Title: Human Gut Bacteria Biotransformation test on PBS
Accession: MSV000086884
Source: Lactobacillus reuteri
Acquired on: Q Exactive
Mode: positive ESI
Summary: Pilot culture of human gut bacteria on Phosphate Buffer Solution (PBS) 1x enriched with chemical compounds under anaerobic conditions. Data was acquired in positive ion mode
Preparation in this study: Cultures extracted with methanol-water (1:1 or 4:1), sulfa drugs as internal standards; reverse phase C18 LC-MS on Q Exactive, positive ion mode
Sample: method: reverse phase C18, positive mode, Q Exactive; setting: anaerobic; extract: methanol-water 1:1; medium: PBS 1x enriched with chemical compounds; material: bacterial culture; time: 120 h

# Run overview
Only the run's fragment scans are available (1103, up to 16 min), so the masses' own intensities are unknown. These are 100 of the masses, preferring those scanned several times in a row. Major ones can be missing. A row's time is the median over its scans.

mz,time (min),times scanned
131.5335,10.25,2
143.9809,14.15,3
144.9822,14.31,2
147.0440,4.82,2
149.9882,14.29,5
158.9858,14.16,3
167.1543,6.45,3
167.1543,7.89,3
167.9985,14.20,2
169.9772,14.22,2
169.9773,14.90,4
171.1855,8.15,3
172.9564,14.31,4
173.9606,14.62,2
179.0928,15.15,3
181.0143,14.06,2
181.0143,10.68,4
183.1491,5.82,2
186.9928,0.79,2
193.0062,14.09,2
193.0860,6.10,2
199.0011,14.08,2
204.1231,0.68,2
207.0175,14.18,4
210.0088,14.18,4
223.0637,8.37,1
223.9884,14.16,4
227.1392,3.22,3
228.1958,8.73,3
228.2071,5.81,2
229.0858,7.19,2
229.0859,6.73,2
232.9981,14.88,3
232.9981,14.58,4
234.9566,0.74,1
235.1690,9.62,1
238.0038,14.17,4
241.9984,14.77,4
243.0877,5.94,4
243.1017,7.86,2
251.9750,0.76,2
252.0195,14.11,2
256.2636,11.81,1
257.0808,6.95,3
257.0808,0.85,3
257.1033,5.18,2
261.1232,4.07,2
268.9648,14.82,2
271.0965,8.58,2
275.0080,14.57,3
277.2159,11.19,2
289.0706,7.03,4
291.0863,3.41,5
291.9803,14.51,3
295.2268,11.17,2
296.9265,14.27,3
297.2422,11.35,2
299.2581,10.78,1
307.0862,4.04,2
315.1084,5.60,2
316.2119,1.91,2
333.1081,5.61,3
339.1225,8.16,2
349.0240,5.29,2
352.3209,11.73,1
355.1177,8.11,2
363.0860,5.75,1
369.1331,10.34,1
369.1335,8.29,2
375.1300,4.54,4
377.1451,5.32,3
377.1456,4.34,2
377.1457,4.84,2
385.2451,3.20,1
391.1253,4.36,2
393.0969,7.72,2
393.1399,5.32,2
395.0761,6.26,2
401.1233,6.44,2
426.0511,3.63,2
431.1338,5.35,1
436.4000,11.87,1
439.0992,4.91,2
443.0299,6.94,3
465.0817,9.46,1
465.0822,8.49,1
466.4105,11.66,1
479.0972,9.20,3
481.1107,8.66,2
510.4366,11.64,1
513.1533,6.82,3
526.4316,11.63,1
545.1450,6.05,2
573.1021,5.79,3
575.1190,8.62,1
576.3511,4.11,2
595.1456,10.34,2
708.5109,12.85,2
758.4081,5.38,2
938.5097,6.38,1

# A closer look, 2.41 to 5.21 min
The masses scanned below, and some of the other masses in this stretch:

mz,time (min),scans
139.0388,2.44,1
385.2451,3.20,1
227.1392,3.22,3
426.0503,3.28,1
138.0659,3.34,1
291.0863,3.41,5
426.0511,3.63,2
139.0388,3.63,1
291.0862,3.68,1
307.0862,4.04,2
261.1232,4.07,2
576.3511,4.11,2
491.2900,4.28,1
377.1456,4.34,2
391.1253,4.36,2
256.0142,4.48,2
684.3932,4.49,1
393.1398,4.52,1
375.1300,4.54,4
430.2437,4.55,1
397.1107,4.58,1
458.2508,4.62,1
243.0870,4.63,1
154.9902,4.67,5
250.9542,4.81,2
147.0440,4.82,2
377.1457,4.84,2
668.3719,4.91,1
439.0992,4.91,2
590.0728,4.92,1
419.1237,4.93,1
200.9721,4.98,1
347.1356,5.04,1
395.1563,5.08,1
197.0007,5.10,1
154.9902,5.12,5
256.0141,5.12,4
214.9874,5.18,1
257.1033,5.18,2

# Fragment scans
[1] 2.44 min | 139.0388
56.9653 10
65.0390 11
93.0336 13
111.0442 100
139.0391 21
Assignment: Composition C7H7O3+; not identified further.
Peak formulas, by exact mass:
139.0391 C7H7O3+ precursor
111.0442 C6H7O2+ (loss of CO)
93.0336 C6H5O+ (loss of CH2O2)
65.0390 C5H5+ (loss of C2H2O3)

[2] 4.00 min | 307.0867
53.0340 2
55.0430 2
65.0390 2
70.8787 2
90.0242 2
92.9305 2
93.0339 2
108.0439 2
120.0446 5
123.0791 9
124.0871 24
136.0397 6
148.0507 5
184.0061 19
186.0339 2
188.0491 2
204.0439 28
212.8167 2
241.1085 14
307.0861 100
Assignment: Likely Cc1cc(C)nc(NS(=O)(=O)c2ccc(NC=O)cc2)n1 (C13H14N4O3S, [M+H]+). Class: Benzene and substituted derivatives.
Peak formulas, by exact mass:
307.0861 C13H15N4O3S+ precursor
241.1085 C13H13N4O+ (loss of H2O2S)
204.0439 C6H10N3O3S+
188.0491 C6H10N3O2S+ (*S(=O)(=O)Nc1nc(C)cc(C)n1)
186.0339 C6H8N3O2S+ (*S(=O)(=O)Nc1nc(C)cc(C)n1)
184.0061 C7H6NO3S+ (*S(=O)(=O)c1ccc(NC=O)cc1)
148.0507 C7H6N3O+
136.0397 C7H6NO2+
124.0871 C6H10N3+ (*Nc1nc(C)cc(C)n1)
123.0791 C6H9N3+•
120.0446 C7H6NO+ (*c1ccc(NC=O)cc1)
108.0439 C6H6NO+
93.0339 C6H5O+
65.0390 C5H5+
Structure candidates for C13H14N4O3S [M+H]+, most likely first:
Cc1cc(C)nc(NS(=O)(=O)c2ccc(NC=O)cc2)n1: 72%
other: 28%

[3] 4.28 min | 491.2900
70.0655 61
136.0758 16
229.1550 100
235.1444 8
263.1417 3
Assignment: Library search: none. Tentative formulas, best first: C30H39N2O4+ 0.81. Top candidate: [M+H]+ of C30H38N2O4. Under C30H39N2O4+: fragment formulas: 235.1444 C13H19N2O2+, 229.1550 C11H21N2O3+, 136.0758 C8H10NO+, 70.0655 C4H8N+.

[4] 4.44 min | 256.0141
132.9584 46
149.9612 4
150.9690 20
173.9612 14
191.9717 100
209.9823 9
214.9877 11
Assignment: Reads as inorganic or metal-containing ion.

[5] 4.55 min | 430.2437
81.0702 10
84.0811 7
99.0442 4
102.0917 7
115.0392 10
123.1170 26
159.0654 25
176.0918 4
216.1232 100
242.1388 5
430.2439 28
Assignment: Likely COC(=O)CCC(=O)OCCN1C(C)(C)CC(OC(=O)CCC(=O)OC)CC1(C)C (C21H35NO8, [M+H]+). Class: Carboxylic acids and derivatives.
Peak formulas, by exact mass:
430.2439 C21H36NO8+ precursor
242.1388 C12H20NO4+
216.1232 C10H18NO4+
159.0654 C7H11O4+ (*CCOC(=O)CCC(=O)OC)
123.1170 C9H15+
115.0392 C5H7O3+ (*C(=O)CCC(=O)OC)
102.0917 C5H12NO+
84.0811 C5H10N+ tetrahydropyridinium (piperidine type)
81.0702 C6H9+
Structure candidates for C21H35NO8 [M+H]+, most likely first:
COC(=O)CCC(=O)OCCN1C(C)(C)CC(OC(=O)CCC(=O)OC)CC1(C)C: 77%
other: 23%

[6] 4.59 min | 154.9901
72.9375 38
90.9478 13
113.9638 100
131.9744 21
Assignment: Reads as inorganic or metal-containing ion.

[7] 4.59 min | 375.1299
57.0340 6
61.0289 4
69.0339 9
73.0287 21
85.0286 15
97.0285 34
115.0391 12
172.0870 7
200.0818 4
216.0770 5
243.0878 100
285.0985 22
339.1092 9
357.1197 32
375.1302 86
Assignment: Ion C17H19N4O6+, likely [M+H]+ of C17H18N4O6; structure open. Class: Pteridines and derivatives.
Peak formulas, by exact mass:
375.1302 C17H19N4O6+ precursor
357.1197 C17H17N4O5+ (loss of H2O)
339.1092 C17H15N4O4+ (loss of 2 H2O)
285.0985 C14H13N4O3+ (loss of C3H6O3)
243.0878 C12H11N4O2+
216.0770 C11H10N3O2+
172.0870 C10H10N3+
115.0391 C5H7O3+
97.0285 C5H5O2+
85.0286 C4H5O2+
73.0287 C3H5O2+
69.0339 C4H5O+
57.0340 C3H5O+

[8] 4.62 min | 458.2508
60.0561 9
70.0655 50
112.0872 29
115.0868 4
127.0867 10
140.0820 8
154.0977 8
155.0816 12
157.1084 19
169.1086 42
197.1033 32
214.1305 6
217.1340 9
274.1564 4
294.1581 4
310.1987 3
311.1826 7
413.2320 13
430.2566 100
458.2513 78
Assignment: Best ion formula, uncertain: C22H32N7O4+. Class: Carboxylic acids and derivatives.
Peak formulas, by exact mass:
458.2513 C22H32N7O4+ precursor
430.2566 C21H32N7O3+ (loss of CO)
311.1826 C13H23N6O3+
217.1340 C13H17N2O+
214.1305 C8H16N5O2+
197.1033 C8H13N4O2+
169.1086 C7H13N4O+
157.1084 C6H13N4O+
155.0816 C7H11N2O2+
154.0977 C7H12N3O+
140.0820 C6H10N3O+
127.0867 C6H11N2O+
115.0868 C5H11N2O+
112.0872 C5H10N3+
70.0655 C4H8N+
Structure candidates for C22H31N7O4 [M+H]+, most likely first:
N=C(N)NCCCC1NC(=O)CNC(=O)C2CCCN2C(=O)C(Cc2ccccc2)NC1=O (in silico): 8%
N=C(N)NCCCC1NC(=O)C(Cc2ccccc2)NC(=O)C2CCCN2C(=O)CNC1=O (in silico): 4%
other: 88%

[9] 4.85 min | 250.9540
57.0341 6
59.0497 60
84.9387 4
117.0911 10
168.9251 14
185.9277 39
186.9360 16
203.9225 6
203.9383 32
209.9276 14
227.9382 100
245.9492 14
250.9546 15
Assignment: Reads as inorganic or metal-containing ion.

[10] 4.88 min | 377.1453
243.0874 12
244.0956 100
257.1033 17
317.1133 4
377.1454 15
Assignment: Likely Riboflavin, Cc1cc2nc3c(=O)[nH]c(=O)nc-3n(CC(O)C(O)C(O)CO)c2cc1C (C17H20N4O6, [M+H]+). Class: Pteridines and derivatives. This scan alone may not settle the call.
Peak formulas, by exact mass:
377.1454 C17H21N4O6+ precursor
257.1033 C13H13N4O2+ (*Cn1c2nc(=O)[nH]c(=O)c-2nc2cc(C)c(C)cc21)
244.0956 C12H12N4O2+•
Structure candidates for C17H20N4O6 [M+H]+, most likely first:
Riboflavin, Cc1cc2nc3c(=O)[nH]c(=O)nc-3n(CC(O)C(O)C(O)CO)c2cc1C: 76%
other: 24%

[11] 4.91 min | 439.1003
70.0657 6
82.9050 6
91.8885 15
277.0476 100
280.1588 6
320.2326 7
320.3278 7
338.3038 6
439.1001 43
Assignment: [M+Na]+ of C21H20O9; a weak lead is Daidzin, O=c1c(-c2ccc(O)cc2)coc2cc(OC3OC(CO)C(O)C(O)C3O)ccc12 or something close to it. This ion alone may not settle the call.
Peak formulas, by exact mass:
439.1001 C21H20NaO9+ precursor
277.0476 C15H10NaO4+

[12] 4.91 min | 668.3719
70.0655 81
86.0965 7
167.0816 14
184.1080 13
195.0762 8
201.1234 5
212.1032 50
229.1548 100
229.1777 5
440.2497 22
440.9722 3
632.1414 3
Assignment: Best ion formula, uncertain: C29H50N9O9+.
Peak formulas, by exact mass:
229.1777 C9H21N6O+
229.1548 C11H21N2O3+
212.1032 C9H14N3O3+
201.1234 C9H17N2O3+
195.0762 C9H11N2O3+
184.1080 C8H14N3O2+
167.0816 C8H11N2O2+
86.0965 C5H12N+
70.0655 C4H8N+

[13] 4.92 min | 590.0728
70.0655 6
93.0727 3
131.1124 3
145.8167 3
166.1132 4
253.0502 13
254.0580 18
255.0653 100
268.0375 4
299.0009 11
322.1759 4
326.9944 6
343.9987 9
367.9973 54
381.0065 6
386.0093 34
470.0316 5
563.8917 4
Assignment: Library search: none. Tentative formulas, best first: C27H21NNaO11S+ 0.35.

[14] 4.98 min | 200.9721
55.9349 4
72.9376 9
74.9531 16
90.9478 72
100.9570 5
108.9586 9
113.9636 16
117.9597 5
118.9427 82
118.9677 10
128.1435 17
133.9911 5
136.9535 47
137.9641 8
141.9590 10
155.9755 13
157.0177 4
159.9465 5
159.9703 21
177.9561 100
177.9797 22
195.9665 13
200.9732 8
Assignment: Reads as inorganic or metal-containing ion.

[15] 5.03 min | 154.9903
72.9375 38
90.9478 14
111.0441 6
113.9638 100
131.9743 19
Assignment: Reads as inorganic or metal-containing ion.

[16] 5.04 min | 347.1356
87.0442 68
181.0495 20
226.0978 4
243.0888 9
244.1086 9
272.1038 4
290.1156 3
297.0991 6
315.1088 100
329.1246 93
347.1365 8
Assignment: Ion C16H19N4O5+, likely [M+H]+ of C16H18N4O5; structure open.
Peak formulas, by exact mass:
347.1365 C16H19N4O5+ precursor
329.1246 C16H17N4O4+ (loss of H2O)
315.1088 C15H15N4O4+ (loss of CH4O)
297.0991 C15H13N4O3+
272.1038 C14H14N3O3+ (loss of C2H5NO2)
244.1086 C13H14N3O2+
226.0978 C13H12N3O+
181.0495 C9H9O4+
87.0442 C4H7O2+

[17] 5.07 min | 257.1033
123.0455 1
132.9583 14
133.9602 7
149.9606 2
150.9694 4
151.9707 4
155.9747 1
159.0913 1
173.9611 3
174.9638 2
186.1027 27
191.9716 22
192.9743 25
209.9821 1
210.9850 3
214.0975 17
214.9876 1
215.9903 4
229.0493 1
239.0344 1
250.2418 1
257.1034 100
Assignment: Likely Lumiflavin, Cc1cc2nc3c(O)nc(=O)nc-3n(C)c2cc1C (C13H12N4O2, [M+H]+).

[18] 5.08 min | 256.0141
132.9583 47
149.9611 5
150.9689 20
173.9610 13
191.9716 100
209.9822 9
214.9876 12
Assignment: Reads as inorganic or metal-containing ion.

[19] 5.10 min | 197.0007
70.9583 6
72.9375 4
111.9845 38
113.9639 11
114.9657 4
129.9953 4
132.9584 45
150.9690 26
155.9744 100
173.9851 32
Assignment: Reads as inorganic or metal-containing ion.

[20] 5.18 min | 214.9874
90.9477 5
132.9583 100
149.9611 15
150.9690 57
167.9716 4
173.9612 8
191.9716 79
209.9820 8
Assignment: Reads as inorganic or metal-containing ion.

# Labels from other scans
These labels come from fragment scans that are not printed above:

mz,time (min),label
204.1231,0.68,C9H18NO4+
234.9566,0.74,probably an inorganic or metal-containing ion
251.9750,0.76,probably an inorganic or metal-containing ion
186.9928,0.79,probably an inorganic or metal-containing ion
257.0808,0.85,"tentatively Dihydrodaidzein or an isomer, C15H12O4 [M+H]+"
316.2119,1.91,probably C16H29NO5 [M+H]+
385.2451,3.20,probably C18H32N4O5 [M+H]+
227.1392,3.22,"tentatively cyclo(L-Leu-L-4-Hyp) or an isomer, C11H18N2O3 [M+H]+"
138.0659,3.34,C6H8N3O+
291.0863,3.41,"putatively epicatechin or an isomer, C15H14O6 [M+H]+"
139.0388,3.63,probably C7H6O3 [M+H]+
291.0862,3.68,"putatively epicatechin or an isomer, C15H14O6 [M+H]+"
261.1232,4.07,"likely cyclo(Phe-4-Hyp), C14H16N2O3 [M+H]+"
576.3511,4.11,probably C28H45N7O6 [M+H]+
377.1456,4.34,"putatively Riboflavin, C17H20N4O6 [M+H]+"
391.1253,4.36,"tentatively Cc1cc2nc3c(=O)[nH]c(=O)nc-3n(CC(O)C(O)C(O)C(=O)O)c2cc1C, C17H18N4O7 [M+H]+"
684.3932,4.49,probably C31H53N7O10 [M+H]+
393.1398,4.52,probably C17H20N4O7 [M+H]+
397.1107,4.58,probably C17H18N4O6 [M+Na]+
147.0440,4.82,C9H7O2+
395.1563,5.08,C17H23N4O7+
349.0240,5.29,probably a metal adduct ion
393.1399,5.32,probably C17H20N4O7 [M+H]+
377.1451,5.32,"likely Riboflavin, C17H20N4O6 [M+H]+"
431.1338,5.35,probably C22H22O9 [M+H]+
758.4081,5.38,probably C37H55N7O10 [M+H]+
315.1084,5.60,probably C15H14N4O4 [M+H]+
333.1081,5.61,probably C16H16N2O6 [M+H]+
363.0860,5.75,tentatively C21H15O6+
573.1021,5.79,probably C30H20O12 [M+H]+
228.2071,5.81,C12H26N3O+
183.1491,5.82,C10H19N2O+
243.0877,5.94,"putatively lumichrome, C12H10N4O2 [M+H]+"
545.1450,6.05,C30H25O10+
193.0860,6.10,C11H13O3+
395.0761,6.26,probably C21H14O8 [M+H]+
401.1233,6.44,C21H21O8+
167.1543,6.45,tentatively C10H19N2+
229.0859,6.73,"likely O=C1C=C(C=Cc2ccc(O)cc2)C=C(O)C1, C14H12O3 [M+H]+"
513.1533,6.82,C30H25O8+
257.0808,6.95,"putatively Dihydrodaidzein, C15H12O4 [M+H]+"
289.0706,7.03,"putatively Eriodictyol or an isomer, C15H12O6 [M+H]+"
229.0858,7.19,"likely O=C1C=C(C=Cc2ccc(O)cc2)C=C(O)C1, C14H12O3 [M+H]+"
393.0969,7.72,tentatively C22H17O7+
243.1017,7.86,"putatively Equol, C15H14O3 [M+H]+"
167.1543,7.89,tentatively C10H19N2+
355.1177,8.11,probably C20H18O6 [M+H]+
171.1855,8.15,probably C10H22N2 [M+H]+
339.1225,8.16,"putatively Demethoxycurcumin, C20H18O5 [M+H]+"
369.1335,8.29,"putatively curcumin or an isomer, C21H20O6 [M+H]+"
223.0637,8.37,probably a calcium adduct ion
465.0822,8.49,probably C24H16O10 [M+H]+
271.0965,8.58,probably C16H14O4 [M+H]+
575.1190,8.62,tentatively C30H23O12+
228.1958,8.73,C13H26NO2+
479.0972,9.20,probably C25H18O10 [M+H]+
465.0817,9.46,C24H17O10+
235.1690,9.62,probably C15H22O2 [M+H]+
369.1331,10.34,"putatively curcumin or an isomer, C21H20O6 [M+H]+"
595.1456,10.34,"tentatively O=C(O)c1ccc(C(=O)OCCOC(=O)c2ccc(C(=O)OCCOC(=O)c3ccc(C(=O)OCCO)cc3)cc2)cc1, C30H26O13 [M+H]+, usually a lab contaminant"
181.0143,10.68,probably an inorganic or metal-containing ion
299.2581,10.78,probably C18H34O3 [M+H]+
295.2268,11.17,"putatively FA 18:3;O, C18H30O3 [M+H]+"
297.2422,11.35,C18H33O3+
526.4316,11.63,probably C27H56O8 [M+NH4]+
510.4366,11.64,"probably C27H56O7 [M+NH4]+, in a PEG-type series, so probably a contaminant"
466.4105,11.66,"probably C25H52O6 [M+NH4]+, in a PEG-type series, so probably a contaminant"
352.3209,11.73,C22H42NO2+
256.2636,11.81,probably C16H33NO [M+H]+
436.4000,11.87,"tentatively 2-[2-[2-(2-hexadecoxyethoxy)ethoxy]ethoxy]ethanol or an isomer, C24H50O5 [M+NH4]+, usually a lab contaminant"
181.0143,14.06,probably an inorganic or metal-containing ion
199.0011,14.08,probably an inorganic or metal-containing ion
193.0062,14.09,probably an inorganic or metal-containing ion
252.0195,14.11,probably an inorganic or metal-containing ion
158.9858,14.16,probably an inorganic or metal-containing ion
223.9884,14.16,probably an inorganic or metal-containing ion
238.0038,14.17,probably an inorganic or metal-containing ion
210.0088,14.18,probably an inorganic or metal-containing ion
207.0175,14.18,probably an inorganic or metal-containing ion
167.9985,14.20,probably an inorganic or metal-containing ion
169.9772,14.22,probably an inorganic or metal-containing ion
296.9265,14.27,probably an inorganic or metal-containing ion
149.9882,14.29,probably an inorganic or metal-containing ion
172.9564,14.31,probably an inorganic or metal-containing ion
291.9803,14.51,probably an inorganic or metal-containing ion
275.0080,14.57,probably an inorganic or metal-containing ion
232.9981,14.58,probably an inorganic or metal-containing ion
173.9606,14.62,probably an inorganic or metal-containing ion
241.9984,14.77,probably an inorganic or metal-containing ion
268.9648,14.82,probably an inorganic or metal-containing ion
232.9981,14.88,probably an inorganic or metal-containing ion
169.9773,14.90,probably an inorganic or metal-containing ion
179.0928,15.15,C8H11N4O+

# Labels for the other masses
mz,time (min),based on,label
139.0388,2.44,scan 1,C7H7O3+
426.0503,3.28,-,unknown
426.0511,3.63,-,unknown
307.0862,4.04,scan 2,"likely Cc1cc(C)nc(NS(=O)(=O)c2ccc(NC=O)cc2)n1, C13H14N4O3S [M+H]+"
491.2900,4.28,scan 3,unknown
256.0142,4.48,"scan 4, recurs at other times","probably an inorganic or metal-containing ion (perhaps background, or a peak's tail)"
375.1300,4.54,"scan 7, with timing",probably [M+H-H2O]+ of the molecule that gives 393.1398 (C17H20N4O7)
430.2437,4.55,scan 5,"likely COC(=O)CCC(=O)OCCN1C(C)(C)CC(OC(=O)CCC(=O)OC)CC1(C)C, C21H35NO8 [M+H]+, usually a lab contaminant"
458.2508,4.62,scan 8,tentatively C22H32N7O4+
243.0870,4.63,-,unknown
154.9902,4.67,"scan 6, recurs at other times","probably an inorganic or metal-containing ion (perhaps background, or a peak's tail)"
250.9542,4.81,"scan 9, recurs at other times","probably an inorganic or metal-containing ion (perhaps background, or a peak's tail)"
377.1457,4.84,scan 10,"likely Riboflavin, C17H20N4O6 [M+H]+"
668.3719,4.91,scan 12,tentatively C29H50N9O9+
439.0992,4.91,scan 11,"tentatively Daidzin or an isomer, C21H20O9 [M+Na]+"
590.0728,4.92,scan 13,unknown
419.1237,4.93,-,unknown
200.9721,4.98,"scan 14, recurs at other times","probably an inorganic or metal-containing ion (perhaps background, or a peak's tail)"
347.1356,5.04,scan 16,probably C16H18N4O5 [M+H]+
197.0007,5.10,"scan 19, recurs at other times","probably an inorganic or metal-containing ion (perhaps background, or a peak's tail)"
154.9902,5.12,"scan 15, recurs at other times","probably an inorganic or metal-containing ion (perhaps background, or a peak's tail)"
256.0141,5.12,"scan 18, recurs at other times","probably an inorganic or metal-containing ion (perhaps background, or a peak's tail)"
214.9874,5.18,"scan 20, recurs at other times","probably an inorganic or metal-containing ion (perhaps background, or a peak's tail)"
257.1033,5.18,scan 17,"likely Lumiflavin, C13H12N4O2 [M+H]+"
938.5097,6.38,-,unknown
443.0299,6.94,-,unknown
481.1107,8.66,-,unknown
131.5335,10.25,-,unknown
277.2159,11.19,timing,probably [M+H-H2O]+ of the molecule that gives 295.2268 (putatively FA 18:3;O)
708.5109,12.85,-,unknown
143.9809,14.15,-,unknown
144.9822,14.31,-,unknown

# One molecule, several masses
- At 4.52 min, 2 masses probably come from one molecule, C17H20N4O7: 393.1398 [M+H]+ and 375.1300 [M+H-H2O]+.
- At 11.17 min, 2 masses probably come from one molecule, putatively FA 18:3;O (C18H30O3): 295.2268 [M+H]+ and 277.2159 [M+H-H2O]+.